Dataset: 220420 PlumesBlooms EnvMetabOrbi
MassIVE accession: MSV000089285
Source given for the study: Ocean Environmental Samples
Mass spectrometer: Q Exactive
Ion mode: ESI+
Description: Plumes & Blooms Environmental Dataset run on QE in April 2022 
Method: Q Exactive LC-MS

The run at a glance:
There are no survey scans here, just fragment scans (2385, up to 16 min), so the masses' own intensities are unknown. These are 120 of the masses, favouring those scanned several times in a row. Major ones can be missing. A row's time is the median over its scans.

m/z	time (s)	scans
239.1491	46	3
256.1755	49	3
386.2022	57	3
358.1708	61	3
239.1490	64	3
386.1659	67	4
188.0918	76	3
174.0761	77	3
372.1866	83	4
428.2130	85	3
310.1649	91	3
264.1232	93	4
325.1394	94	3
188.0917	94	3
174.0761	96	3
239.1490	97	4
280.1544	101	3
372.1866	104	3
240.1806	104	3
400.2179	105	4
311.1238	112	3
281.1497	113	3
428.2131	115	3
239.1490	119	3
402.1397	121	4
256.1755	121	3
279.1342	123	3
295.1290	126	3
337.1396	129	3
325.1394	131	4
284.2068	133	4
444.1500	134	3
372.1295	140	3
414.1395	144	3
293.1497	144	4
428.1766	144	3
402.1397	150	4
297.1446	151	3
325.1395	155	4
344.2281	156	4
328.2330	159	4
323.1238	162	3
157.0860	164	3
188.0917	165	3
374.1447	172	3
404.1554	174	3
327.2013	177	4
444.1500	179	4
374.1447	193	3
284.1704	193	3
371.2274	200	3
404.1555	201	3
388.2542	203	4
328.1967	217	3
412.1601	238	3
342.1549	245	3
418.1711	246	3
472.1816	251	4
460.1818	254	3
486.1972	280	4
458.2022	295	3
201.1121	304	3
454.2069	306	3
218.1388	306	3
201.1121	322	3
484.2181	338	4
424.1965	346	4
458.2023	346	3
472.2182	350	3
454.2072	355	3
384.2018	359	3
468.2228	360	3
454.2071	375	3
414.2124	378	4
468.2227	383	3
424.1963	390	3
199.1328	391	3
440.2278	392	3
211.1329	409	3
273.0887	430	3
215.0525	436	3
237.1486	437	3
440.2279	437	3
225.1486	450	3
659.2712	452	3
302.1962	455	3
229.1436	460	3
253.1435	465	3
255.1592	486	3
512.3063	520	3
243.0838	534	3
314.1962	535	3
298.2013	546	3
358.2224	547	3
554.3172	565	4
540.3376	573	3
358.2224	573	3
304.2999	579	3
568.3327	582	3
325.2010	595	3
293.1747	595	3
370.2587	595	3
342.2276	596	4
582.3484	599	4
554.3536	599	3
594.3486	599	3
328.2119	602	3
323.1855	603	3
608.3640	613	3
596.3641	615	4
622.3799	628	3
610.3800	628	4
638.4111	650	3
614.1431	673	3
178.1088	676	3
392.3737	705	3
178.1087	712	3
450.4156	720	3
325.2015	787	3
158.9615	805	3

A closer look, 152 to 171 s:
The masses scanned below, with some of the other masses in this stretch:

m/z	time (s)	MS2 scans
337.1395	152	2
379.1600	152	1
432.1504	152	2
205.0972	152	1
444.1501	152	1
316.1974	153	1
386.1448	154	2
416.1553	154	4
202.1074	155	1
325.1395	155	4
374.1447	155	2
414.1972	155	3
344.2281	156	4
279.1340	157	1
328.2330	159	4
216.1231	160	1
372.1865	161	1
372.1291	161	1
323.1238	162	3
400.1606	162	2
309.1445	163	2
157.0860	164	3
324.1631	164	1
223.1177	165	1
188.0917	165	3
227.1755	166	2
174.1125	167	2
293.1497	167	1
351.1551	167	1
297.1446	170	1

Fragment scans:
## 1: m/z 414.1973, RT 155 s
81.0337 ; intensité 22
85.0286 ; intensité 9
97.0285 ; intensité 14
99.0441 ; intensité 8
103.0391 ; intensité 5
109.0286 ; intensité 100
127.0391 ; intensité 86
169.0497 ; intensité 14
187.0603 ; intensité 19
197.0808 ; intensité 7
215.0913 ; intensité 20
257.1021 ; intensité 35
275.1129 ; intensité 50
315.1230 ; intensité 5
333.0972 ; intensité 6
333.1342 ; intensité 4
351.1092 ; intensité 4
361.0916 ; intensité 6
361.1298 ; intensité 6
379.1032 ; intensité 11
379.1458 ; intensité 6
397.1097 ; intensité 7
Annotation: C16H32NO11+; most likely C16H28O11 as [M+NH4]+. No structure assigned. Likely class: Saccharolipids.
Peak formulas, by exact mass: m/z 215.0913 C10H15O5+; m/z 197.0808 C10H13O4+; m/z 187.0603 C8H11O5+; m/z 169.0497 C8H9O4+; m/z 127.0391 C6H7O3+; m/z 109.0286 C6H5O2+; m/z 103.0391 C4H7O3+; m/z 99.0441 C5H7O2+; m/z 97.0285 C5H5O2+; m/z 85.0286 C4H5O2+; m/z 81.0337 C5H5O+

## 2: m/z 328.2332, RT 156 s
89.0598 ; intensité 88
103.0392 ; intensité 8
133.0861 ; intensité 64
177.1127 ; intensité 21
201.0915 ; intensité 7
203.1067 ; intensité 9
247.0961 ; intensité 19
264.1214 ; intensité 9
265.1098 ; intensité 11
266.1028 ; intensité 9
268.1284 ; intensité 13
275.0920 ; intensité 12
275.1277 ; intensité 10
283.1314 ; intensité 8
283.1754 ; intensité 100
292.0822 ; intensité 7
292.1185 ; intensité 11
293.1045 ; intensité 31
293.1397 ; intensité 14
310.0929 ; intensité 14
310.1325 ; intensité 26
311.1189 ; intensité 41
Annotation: C14H34NO7+; most likely C14H30O7 as [M+NH4]+. No structure assigned. Likely class: Organooxygen compounds.
Peak formulas, by exact mass: m/z 283.1754 C12H27O7+; m/z 177.1127 C8H17O4+; m/z 133.0861 C6H13O3+; m/z 103.0392 C4H7O3+; m/z 89.0598 C4H9O2+

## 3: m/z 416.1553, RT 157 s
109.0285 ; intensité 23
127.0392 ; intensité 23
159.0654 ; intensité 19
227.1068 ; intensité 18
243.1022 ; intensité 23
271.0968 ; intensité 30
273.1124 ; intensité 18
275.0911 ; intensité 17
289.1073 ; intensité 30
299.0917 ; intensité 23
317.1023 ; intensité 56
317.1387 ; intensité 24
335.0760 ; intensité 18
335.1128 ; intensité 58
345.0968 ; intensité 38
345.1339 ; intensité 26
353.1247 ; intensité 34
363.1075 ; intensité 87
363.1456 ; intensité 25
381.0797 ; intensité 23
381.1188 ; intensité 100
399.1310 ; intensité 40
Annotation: C18H26NO10+; most likely C18H22O10 as [M+NH4]+. No structure assigned.
Peak formulas, by exact mass: m/z 381.1188 C18H21O9+; m/z 363.1075 C18H19O8+; m/z 345.0968 C18H17O7+; m/z 335.1128 C17H19O7+; m/z 335.0760 C16H15O8+; m/z 317.1023 C17H17O6+; m/z 299.0917 C17H15O5+; m/z 289.1073 C16H17O5+; m/z 275.0911 C15H15O5+; m/z 273.1124 C16H17O4+; m/z 271.0968 C16H15O4+; m/z 243.1022 C15H15O3+; m/z 227.1068 C15H15O2+; m/z 159.0654 C7H11O4+; m/z 127.0392 C6H7O3+; m/z 109.0285 C6H5O2+

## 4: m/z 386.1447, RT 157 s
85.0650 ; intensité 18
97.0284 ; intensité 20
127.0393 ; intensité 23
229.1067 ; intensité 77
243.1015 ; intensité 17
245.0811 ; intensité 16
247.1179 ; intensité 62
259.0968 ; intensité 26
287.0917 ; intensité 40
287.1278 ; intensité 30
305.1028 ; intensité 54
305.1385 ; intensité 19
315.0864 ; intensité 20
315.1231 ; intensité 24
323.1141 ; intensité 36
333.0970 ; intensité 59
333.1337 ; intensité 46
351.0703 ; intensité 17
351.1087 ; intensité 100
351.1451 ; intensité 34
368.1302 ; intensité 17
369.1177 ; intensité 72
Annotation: Ion formula C17H24NO9+; adduct and structure open.
Peak formulas, by exact mass: m/z 369.1177 C17H21O9+; m/z 351.1087 C17H19O8+; m/z 333.0970 C17H17O7+; m/z 315.0864 C17H15O6+; m/z 305.1028 C16H17O6+; m/z 287.0917 C16H15O5+; m/z 259.0968 C15H15O4+; m/z 247.1179 C11H19O6+; m/z 245.0811 C14H13O4+; m/z 243.1015 C15H15O3+; m/z 229.1067 C11H17O5+; m/z 127.0393 C6H7O3+; m/z 97.0284 C5H5O2+; m/z 85.0650 C5H9O+

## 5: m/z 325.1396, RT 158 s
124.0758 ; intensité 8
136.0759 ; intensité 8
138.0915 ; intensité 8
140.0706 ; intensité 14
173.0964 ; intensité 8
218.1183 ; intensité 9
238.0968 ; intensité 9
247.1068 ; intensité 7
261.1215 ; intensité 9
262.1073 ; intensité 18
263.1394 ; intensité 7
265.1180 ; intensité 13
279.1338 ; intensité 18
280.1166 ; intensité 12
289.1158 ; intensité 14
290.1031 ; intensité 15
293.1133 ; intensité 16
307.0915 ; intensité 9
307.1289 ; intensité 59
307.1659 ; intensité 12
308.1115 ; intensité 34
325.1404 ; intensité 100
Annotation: Ion formula C15H21N2O6+; adduct and structure open.
Peak formulas, by exact mass: m/z 325.1404 C15H21N2O6+ precursor; m/z 307.1289 C15H19N2O5+; m/z 293.1133 C14H17N2O5+; m/z 290.1031 C15H16NO5+; m/z 279.1338 C14H19N2O4+; m/z 265.1180 C13H17N2O4+; m/z 263.1394 C14H19N2O3+; m/z 262.1073 C14H16NO4+; m/z 218.1183 C13H16NO2+; m/z 173.0964 C12H13O+; m/z 140.0706 C7H10NO2+; m/z 138.0915 C8H12NO+; m/z 136.0759 C8H10NO+; m/z 124.0758 C7H10NO+

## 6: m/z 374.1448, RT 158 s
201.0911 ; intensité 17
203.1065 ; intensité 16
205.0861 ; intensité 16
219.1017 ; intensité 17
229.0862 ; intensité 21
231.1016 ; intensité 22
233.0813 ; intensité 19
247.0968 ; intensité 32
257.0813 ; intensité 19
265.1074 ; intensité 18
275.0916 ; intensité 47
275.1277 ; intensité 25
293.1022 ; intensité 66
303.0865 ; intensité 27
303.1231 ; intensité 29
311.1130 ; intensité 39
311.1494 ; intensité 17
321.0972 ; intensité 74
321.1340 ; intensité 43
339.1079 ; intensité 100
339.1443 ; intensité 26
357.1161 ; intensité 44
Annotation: C16H24NO9+; most likely C16H20O9 as [M+NH4]+. No structure assigned.
Peak formulas, by exact mass: m/z 339.1079 C16H19O8+; m/z 321.0972 C16H17O7+; m/z 311.1130 C15H19O7+; m/z 303.0865 C16H15O6+; m/z 293.1022 C15H17O6+; m/z 275.0916 C15H15O5+; m/z 265.1074 C14H17O5+; m/z 257.0813 C15H13O4+; m/z 247.0968 C14H15O4+; m/z 233.0813 C13H13O4+; m/z 231.1016 C14H15O3+; m/z 229.0862 C14H13O3+; m/z 219.1017 C13H15O3+; m/z 205.0861 C12H13O3+; m/z 203.1065 C13H15O2+; m/z 201.0911 C13H13O2+

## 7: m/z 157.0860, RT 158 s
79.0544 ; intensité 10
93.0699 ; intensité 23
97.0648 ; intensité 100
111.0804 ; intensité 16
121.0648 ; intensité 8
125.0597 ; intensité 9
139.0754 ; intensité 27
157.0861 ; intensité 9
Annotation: Ion formula C8H13O3+; adduct and structure open. Likely class: Lactones.
Peak formulas, by exact mass: m/z 157.0861 C8H13O3+ precursor; m/z 139.0754 C8H11O2+; m/z 125.0597 C7H9O2+; m/z 121.0648 C8H9O+; m/z 111.0804 C7H11O+; m/z 97.0648 C6H9O+; m/z 93.0699 C7H9+; m/z 79.0544 C6H7+

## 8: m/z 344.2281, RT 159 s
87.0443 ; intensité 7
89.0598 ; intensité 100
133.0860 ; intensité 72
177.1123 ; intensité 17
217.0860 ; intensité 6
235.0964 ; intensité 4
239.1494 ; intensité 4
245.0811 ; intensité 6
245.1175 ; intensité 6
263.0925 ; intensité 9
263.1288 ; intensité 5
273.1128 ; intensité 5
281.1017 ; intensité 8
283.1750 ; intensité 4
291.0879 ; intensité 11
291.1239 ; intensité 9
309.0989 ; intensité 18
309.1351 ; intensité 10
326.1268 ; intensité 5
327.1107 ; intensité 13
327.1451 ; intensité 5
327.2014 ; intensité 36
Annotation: heptaethylene glycol, OCCOCCOCCOCCOCCOCCOCCO or a close isomer (C14H30O8, [M+NH4]+).
Peak formulas, by exact mass: m/z 327.2014 C14H31O8+; m/z 283.1750 C12H27O7+; m/z 239.1494 C10H23O6+; m/z 177.1123 C8H17O4+; m/z 133.0860 C6H13O3+; m/z 89.0598 C4H9O2+; m/z 87.0443 C4H7O2+
Candidates for C14H30O8 [M+NH4]+, with the chance of each: heptaethylene glycol, OCCOCCOCCOCCOCCOCCOCCO 15%; none of these 85%

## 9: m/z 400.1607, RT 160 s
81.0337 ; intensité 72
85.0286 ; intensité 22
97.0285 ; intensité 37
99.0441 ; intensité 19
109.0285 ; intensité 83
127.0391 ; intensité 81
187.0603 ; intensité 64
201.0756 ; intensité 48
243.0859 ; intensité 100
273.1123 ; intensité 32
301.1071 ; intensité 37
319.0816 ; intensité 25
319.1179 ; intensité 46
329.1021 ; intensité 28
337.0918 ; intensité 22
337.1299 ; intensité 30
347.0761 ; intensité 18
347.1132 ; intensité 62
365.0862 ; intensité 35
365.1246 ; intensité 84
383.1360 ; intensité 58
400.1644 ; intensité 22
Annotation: C18H26NO9+; most likely C18H22O9 as [M+NH4]+. No structure assigned.
Peak formulas, by exact mass: m/z 400.1644 C18H26NO9+ precursor; m/z 347.1132 C18H19O7+; m/z 337.0918 C16H17O8+; m/z 329.1021 C18H17O6+; m/z 319.1179 C17H19O6+; m/z 319.0816 C16H15O7+; m/z 301.1071 C17H17O5+; m/z 273.1123 C16H17O4+; m/z 243.0859 C11H15O6+; m/z 201.0756 C9H13O5+; m/z 187.0603 C8H11O5+; m/z 127.0391 C6H7O3+; m/z 109.0285 C6H5O2+; m/z 99.0441 C5H7O2+; m/z 97.0285 C5H5O2+; m/z 85.0286 C4H5O2+; m/z 81.0337 C5H5O+

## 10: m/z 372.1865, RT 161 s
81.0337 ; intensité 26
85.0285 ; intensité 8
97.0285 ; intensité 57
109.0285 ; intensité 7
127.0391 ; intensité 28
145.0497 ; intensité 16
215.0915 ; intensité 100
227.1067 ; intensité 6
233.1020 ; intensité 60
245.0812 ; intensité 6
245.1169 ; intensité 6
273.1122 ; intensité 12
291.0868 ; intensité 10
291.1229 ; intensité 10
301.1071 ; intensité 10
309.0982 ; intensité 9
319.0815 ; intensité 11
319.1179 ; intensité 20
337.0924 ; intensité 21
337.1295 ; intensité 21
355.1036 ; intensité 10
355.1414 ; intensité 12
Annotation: C14H30NO10+; most likely C14H26O10 as [M+NH4]+. No structure assigned. Much of the strong signal is not assigned to this ion.

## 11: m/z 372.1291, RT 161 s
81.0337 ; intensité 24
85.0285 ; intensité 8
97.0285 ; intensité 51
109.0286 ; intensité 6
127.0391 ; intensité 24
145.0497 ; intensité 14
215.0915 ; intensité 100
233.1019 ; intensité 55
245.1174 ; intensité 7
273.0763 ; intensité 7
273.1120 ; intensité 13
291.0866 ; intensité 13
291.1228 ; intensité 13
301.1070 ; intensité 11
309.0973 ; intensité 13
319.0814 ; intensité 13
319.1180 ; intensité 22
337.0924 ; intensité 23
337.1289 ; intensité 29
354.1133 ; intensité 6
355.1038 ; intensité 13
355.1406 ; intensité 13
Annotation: Ion formula C16H22NO9+; adduct and structure open.
Peak formulas, by exact mass: m/z 337.0924 C16H17O8+; m/z 319.0814 C16H15O7+; m/z 309.0973 C15H17O7+; m/z 291.0866 C15H15O6+; m/z 273.0763 C15H13O5+; m/z 245.1174 C15H17O3+; m/z 233.1019 C10H17O6+; m/z 215.0915 C10H15O5+; m/z 145.0497 C6H9O4+; m/z 127.0391 C6H7O3+; m/z 109.0286 C6H5O2+; m/z 97.0285 C5H5O2+; m/z 85.0285 C4H5O2+; m/z 81.0337 C5H5O+

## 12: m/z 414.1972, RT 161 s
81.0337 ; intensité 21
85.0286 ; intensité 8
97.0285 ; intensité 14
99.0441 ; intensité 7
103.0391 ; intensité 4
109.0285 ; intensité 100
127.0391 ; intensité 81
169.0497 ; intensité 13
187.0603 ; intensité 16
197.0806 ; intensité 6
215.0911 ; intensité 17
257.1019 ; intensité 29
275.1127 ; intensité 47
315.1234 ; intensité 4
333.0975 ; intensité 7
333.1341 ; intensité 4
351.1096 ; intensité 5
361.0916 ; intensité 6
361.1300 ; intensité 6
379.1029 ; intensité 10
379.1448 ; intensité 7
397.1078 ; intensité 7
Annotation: C16H32NO11+; most likely C16H28O11 as [M+NH4]+. No structure assigned. Likely class: Saccharolipids.
Peak formulas, by exact mass: m/z 215.0911 C10H15O5+; m/z 197.0806 C10H13O4+; m/z 187.0603 C8H11O5+; m/z 169.0497 C8H9O4+; m/z 127.0391 C6H7O3+; m/z 109.0285 C6H5O2+; m/z 103.0391 C4H7O3+; m/z 99.0441 C5H7O2+; m/z 97.0285 C5H5O2+; m/z 85.0286 C4H5O2+; m/z 81.0337 C5H5O+

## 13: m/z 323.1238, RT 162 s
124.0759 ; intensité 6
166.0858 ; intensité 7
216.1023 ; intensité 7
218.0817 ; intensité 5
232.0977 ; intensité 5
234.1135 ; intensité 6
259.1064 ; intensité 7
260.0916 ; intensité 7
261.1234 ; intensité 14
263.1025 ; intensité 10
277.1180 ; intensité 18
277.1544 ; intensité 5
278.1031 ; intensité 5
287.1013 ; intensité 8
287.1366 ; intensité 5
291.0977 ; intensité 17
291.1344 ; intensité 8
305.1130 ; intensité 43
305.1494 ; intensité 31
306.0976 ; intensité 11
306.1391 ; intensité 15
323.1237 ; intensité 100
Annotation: Ion formula C15H19N2O6+; adduct and structure open.
Peak formulas, by exact mass: m/z 323.1237 C15H19N2O6+ precursor; m/z 306.0976 C15H16NO6+; m/z 305.1130 C15H17N2O5+; m/z 291.0977 C14H15N2O5+; m/z 278.1031 C14H16NO5+; m/z 277.1180 C14H17N2O4+; m/z 263.1025 C13H15N2O4+; m/z 261.1234 C14H17N2O3+; m/z 260.0916 C14H14NO4+; m/z 234.1135 C13H16NO3+; m/z 232.0977 C13H14NO3+; m/z 218.0817 C12H12NO3+; m/z 216.1023 C13H14NO2+; m/z 166.0858 C9H12NO2+; m/z 124.0759 C7H10NO+

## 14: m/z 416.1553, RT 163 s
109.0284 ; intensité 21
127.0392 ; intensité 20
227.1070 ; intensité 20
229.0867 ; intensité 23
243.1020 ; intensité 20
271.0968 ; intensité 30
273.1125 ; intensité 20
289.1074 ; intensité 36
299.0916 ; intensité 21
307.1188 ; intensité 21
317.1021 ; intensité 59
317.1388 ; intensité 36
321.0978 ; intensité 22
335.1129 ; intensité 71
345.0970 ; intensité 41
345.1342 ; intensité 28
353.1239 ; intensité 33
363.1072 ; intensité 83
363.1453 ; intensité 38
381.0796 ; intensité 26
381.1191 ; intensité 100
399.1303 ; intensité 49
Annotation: C18H26NO10+; most likely C18H22O10 as [M+NH4]+. No structure assigned.
Peak formulas, by exact mass: m/z 381.1191 C18H21O9+; m/z 363.1072 C18H19O8+; m/z 353.1239 C17H21O8+; m/z 345.0970 C18H17O7+; m/z 335.1129 C17H19O7+; m/z 321.0978 C16H17O7+; m/z 317.1021 C17H17O6+; m/z 307.1188 C16H19O6+; m/z 299.0916 C17H15O5+; m/z 289.1074 C16H17O5+; m/z 273.1125 C16H17O4+; m/z 271.0968 C16H15O4+; m/z 243.1020 C15H15O3+; m/z 227.1070 C15H15O2+; m/z 127.0392 C6H7O3+; m/z 109.0284 C6H5O2+

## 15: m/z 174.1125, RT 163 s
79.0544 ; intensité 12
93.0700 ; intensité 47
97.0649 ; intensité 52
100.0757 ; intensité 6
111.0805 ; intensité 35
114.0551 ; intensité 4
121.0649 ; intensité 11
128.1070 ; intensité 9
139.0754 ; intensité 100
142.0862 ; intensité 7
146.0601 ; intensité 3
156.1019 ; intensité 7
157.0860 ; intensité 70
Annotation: Ion formula C8H16NO3+; adduct and structure open.
Peak formulas, by exact mass: m/z 157.0860 C8H13O3+; m/z 156.1019 C8H14NO2+; m/z 139.0754 C8H11O2+; m/z 121.0649 C8H9O+; m/z 111.0805 C7H11O+; m/z 97.0649 C6H9O+; m/z 93.0700 C7H9+; m/z 79.0544 C6H7+

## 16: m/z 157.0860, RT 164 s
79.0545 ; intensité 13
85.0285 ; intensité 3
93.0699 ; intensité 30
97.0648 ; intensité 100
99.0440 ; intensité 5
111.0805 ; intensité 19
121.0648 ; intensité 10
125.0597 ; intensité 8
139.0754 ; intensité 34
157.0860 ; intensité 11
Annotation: Ion formula C8H13O3+; adduct and structure open. Likely class: Lactones.
Peak formulas, by exact mass: m/z 157.0860 C8H13O3+ precursor; m/z 139.0754 C8H11O2+; m/z 125.0597 C7H9O2+; m/z 121.0648 C8H9O+; m/z 111.0805 C7H11O+; m/z 99.0440 C5H7O2+; m/z 97.0648 C6H9O+; m/z 93.0699 C7H9+; m/z 79.0545 C6H7+

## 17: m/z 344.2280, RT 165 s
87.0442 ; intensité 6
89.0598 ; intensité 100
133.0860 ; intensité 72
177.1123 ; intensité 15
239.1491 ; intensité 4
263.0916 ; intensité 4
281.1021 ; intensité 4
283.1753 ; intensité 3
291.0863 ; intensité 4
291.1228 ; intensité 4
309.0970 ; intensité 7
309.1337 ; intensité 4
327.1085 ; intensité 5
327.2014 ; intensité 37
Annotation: heptaethylene glycol, OCCOCCOCCOCCOCCOCCOCCO or a close isomer (C14H30O8, [M+NH4]+).
Peak formulas, by exact mass: m/z 327.2014 C14H31O8+; m/z 177.1123 C8H17O4+; m/z 133.0860 C6H13O3+; m/z 89.0598 C4H9O2+; m/z 87.0442 C4H7O2+
Candidates for C14H30O8 [M+NH4]+, with the chance of each: heptaethylene glycol, OCCOCCOCCOCCOCCOCCOCCO 15%; none of these 85%

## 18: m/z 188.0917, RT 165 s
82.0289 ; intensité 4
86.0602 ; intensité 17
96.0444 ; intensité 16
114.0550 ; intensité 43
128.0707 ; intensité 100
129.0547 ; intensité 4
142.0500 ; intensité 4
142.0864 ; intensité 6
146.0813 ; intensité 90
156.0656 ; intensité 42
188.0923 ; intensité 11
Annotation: C8H14NO4+; most likely C8H13NO4 as [M+H]+. No structure assigned.
Peak formulas, by exact mass: m/z 188.0923 C8H14NO4+ precursor; m/z 156.0656 C7H10NO3+; m/z 146.0813 C6H12NO3+; m/z 142.0864 C7H12NO2+; m/z 142.0500 C6H8NO3+; m/z 128.0707 C6H10NO2+; m/z 114.0550 C5H8NO2+; m/z 96.0444 C5H6NO+; m/z 86.0602 C4H8NO+; m/z 82.0289 C4H4NO+
Candidates for C8H13NO4 [M+H]+, with the chance of each: methyl (2S,4R)-1-acetyl-4-hydroxypyrrolidine-2-carboxylate, COC(=O)C1CC(O)CN1C(C)=O 9%; methyl (Z)-2-acetamido-4-methoxybut-2-enoate, COCC=C(NC(C)=O)C(=O)OC 6%; none of these 85%

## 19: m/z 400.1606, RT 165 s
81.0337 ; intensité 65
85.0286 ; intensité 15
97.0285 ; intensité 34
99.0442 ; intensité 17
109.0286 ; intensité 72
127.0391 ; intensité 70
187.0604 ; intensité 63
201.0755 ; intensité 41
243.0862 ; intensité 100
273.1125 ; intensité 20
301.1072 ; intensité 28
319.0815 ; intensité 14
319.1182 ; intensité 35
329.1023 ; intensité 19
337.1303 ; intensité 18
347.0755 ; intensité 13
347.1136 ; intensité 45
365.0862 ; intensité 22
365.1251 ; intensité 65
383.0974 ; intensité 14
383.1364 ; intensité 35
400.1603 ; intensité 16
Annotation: C18H26NO9+; most likely C18H22O9 as [M+NH4]+. No structure assigned.
Peak formulas, by exact mass: m/z 400.1603 C18H26NO9+ precursor; m/z 347.1136 C18H19O7+; m/z 329.1023 C18H17O6+; m/z 319.1182 C17H19O6+; m/z 319.0815 C16H15O7+; m/z 301.1072 C17H17O5+; m/z 273.1125 C16H17O4+; m/z 243.0862 C11H15O6+; m/z 201.0755 C9H13O5+; m/z 187.0604 C8H11O5+; m/z 127.0391 C6H7O3+; m/z 109.0286 C6H5O2+; m/z 99.0442 C5H7O2+; m/z 97.0285 C5H5O2+; m/z 85.0286 C4H5O2+; m/z 81.0337 C5H5O+

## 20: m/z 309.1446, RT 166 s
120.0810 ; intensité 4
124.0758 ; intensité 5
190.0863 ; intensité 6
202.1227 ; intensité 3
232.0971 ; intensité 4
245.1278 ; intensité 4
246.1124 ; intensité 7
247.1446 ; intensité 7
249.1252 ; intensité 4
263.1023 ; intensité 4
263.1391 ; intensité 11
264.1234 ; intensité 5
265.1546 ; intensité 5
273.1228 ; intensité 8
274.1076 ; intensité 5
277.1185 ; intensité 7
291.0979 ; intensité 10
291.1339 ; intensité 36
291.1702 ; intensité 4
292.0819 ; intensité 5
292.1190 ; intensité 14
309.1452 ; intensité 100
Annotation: Ion formula C15H21N2O5+; adduct and structure open.
Peak formulas, by exact mass: m/z 309.1452 C15H21N2O5+ precursor; m/z 292.1190 C15H18NO5+; m/z 291.1339 C15H19N2O4+; m/z 277.1185 C14H17N2O4+; m/z 274.1076 C15H16NO4+; m/z 273.1228 C15H17N2O3+; m/z 265.1546 C14H21N2O3+; m/z 264.1234 C14H18NO4+; m/z 263.1391 C14H19N2O3+; m/z 263.1023 C13H15N2O4+; m/z 247.1446 C14H19N2O2+; m/z 246.1124 C14H16NO3+; m/z 245.1278 C14H17N2O2+; m/z 232.0971 C13H14NO3+; m/z 202.1227 C13H16NO+; m/z 190.0863 C11H12NO2+; m/z 124.0758 C7H10NO+; m/z 120.0810 C8H10N+

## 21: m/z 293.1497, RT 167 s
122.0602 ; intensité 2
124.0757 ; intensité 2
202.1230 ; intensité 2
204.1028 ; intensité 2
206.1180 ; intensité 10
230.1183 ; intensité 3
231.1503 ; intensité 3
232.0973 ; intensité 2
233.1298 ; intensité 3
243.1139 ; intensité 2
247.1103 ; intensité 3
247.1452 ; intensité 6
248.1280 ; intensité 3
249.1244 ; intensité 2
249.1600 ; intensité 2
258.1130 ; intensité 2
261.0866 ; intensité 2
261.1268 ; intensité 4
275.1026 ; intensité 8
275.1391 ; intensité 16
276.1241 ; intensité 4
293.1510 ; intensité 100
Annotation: Ion formula C15H21N2O4+; adduct and structure open.
Peak formulas, by exact mass: m/z 293.1510 C15H21N2O4+ precursor; m/z 276.1241 C15H18NO4+; m/z 275.1391 C15H19N2O3+; m/z 258.1130 C15H16NO3+; m/z 249.1600 C14H21N2O2+; m/z 249.1244 C13H17N2O3+; m/z 248.1280 C14H18NO3+; m/z 247.1452 C14H19N2O2+; m/z 243.1139 C14H15N2O2+; m/z 232.0973 C13H14NO3+; m/z 231.1503 C14H19N2O+; m/z 230.1183 C14H16NO2+; m/z 206.1180 C12H16NO2+; m/z 204.1028 C12H14NO2+; m/z 202.1230 C13H16NO+; m/z 124.0757 C7H10NO+; m/z 122.0602 C7H8NO+
Candidates for C15H20N2O4 [M+H]+, with the chance of each: Epiderstatin, CC1CC(C)C(O)=NC1=CC(=O)CC1CC(=O)N=C(O)C1 6%; Bripiodionen, CC(C)C1OC(=C2C(=O)C(CC(N)=O)N=C2O)C=CC1C 5%; none of these 89%

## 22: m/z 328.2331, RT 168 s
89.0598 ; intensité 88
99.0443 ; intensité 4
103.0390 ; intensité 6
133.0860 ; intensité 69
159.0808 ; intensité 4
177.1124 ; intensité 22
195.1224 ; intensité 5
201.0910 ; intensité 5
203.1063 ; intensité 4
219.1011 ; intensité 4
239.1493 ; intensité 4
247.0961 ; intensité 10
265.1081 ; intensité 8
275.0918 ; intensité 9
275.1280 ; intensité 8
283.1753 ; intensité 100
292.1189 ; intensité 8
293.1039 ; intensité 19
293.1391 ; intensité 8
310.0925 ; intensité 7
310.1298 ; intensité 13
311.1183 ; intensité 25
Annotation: C14H34NO7+; most likely C14H30O7 as [M+NH4]+. No structure assigned. Likely class: Organooxygen compounds.
Peak formulas, by exact mass: m/z 283.1753 C12H27O7+; m/z 239.1493 C10H23O6+; m/z 195.1224 C8H19O5+; m/z 177.1124 C8H17O4+; m/z 159.0808 C11H11O+; m/z 133.0860 C6H13O3+; m/z 103.0390 C4H7O3+; m/z 99.0443 C5H7O2+; m/z 89.0598 C4H9O2+

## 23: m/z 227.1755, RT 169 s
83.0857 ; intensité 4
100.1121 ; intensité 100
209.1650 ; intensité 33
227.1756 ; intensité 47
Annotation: Ion formula C12H23N2O2+; adduct and structure open.
Peak formulas, by exact mass: m/z 227.1756 C12H23N2O2+ precursor; m/z 209.1650 C12H21N2O+; m/z 100.1121 C6H14N+

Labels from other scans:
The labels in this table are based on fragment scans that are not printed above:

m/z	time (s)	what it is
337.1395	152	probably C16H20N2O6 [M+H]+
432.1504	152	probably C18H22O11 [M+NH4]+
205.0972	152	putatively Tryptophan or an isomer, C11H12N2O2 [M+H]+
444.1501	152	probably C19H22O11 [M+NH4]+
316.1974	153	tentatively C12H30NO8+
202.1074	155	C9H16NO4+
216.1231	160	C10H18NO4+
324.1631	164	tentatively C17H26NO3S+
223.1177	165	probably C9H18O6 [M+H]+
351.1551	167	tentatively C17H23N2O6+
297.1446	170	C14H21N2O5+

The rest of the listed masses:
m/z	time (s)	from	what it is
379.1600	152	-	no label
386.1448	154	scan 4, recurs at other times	C17H24NO9+ (perhaps background, or a peak's tail)
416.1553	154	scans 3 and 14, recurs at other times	probably C18H22O10 [M+NH4]+ (perhaps background, or a peak's tail)
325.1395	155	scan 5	C15H21N2O6+
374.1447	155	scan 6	probably C16H20O9 [M+NH4]+
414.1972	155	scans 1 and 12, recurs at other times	probably C16H28O11 [M+NH4]+ (perhaps background, or a peak's tail)
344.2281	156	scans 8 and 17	heptaethylene glycol or an isomer, C14H30O8 [M+NH4]+, usually a lab contaminant
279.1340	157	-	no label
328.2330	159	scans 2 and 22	probably C14H30O7 [M+NH4]+, in a PEG-type series, so probably a contaminant
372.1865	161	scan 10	probably C14H26O10 [M+NH4]+ (the spectrum may be mixed)
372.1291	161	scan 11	C16H22NO9+
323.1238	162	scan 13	C15H19N2O6+
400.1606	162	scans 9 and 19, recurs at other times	probably C18H22O9 [M+NH4]+ (perhaps background, or a peak's tail)
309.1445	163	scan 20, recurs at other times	C15H21N2O5+ (perhaps background, or a peak's tail)
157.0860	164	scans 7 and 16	C8H13O3+
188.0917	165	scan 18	probably C8H13NO4 [M+H]+
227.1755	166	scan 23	C12H23N2O2+
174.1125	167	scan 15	C8H16NO3+
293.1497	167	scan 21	C15H21N2O4+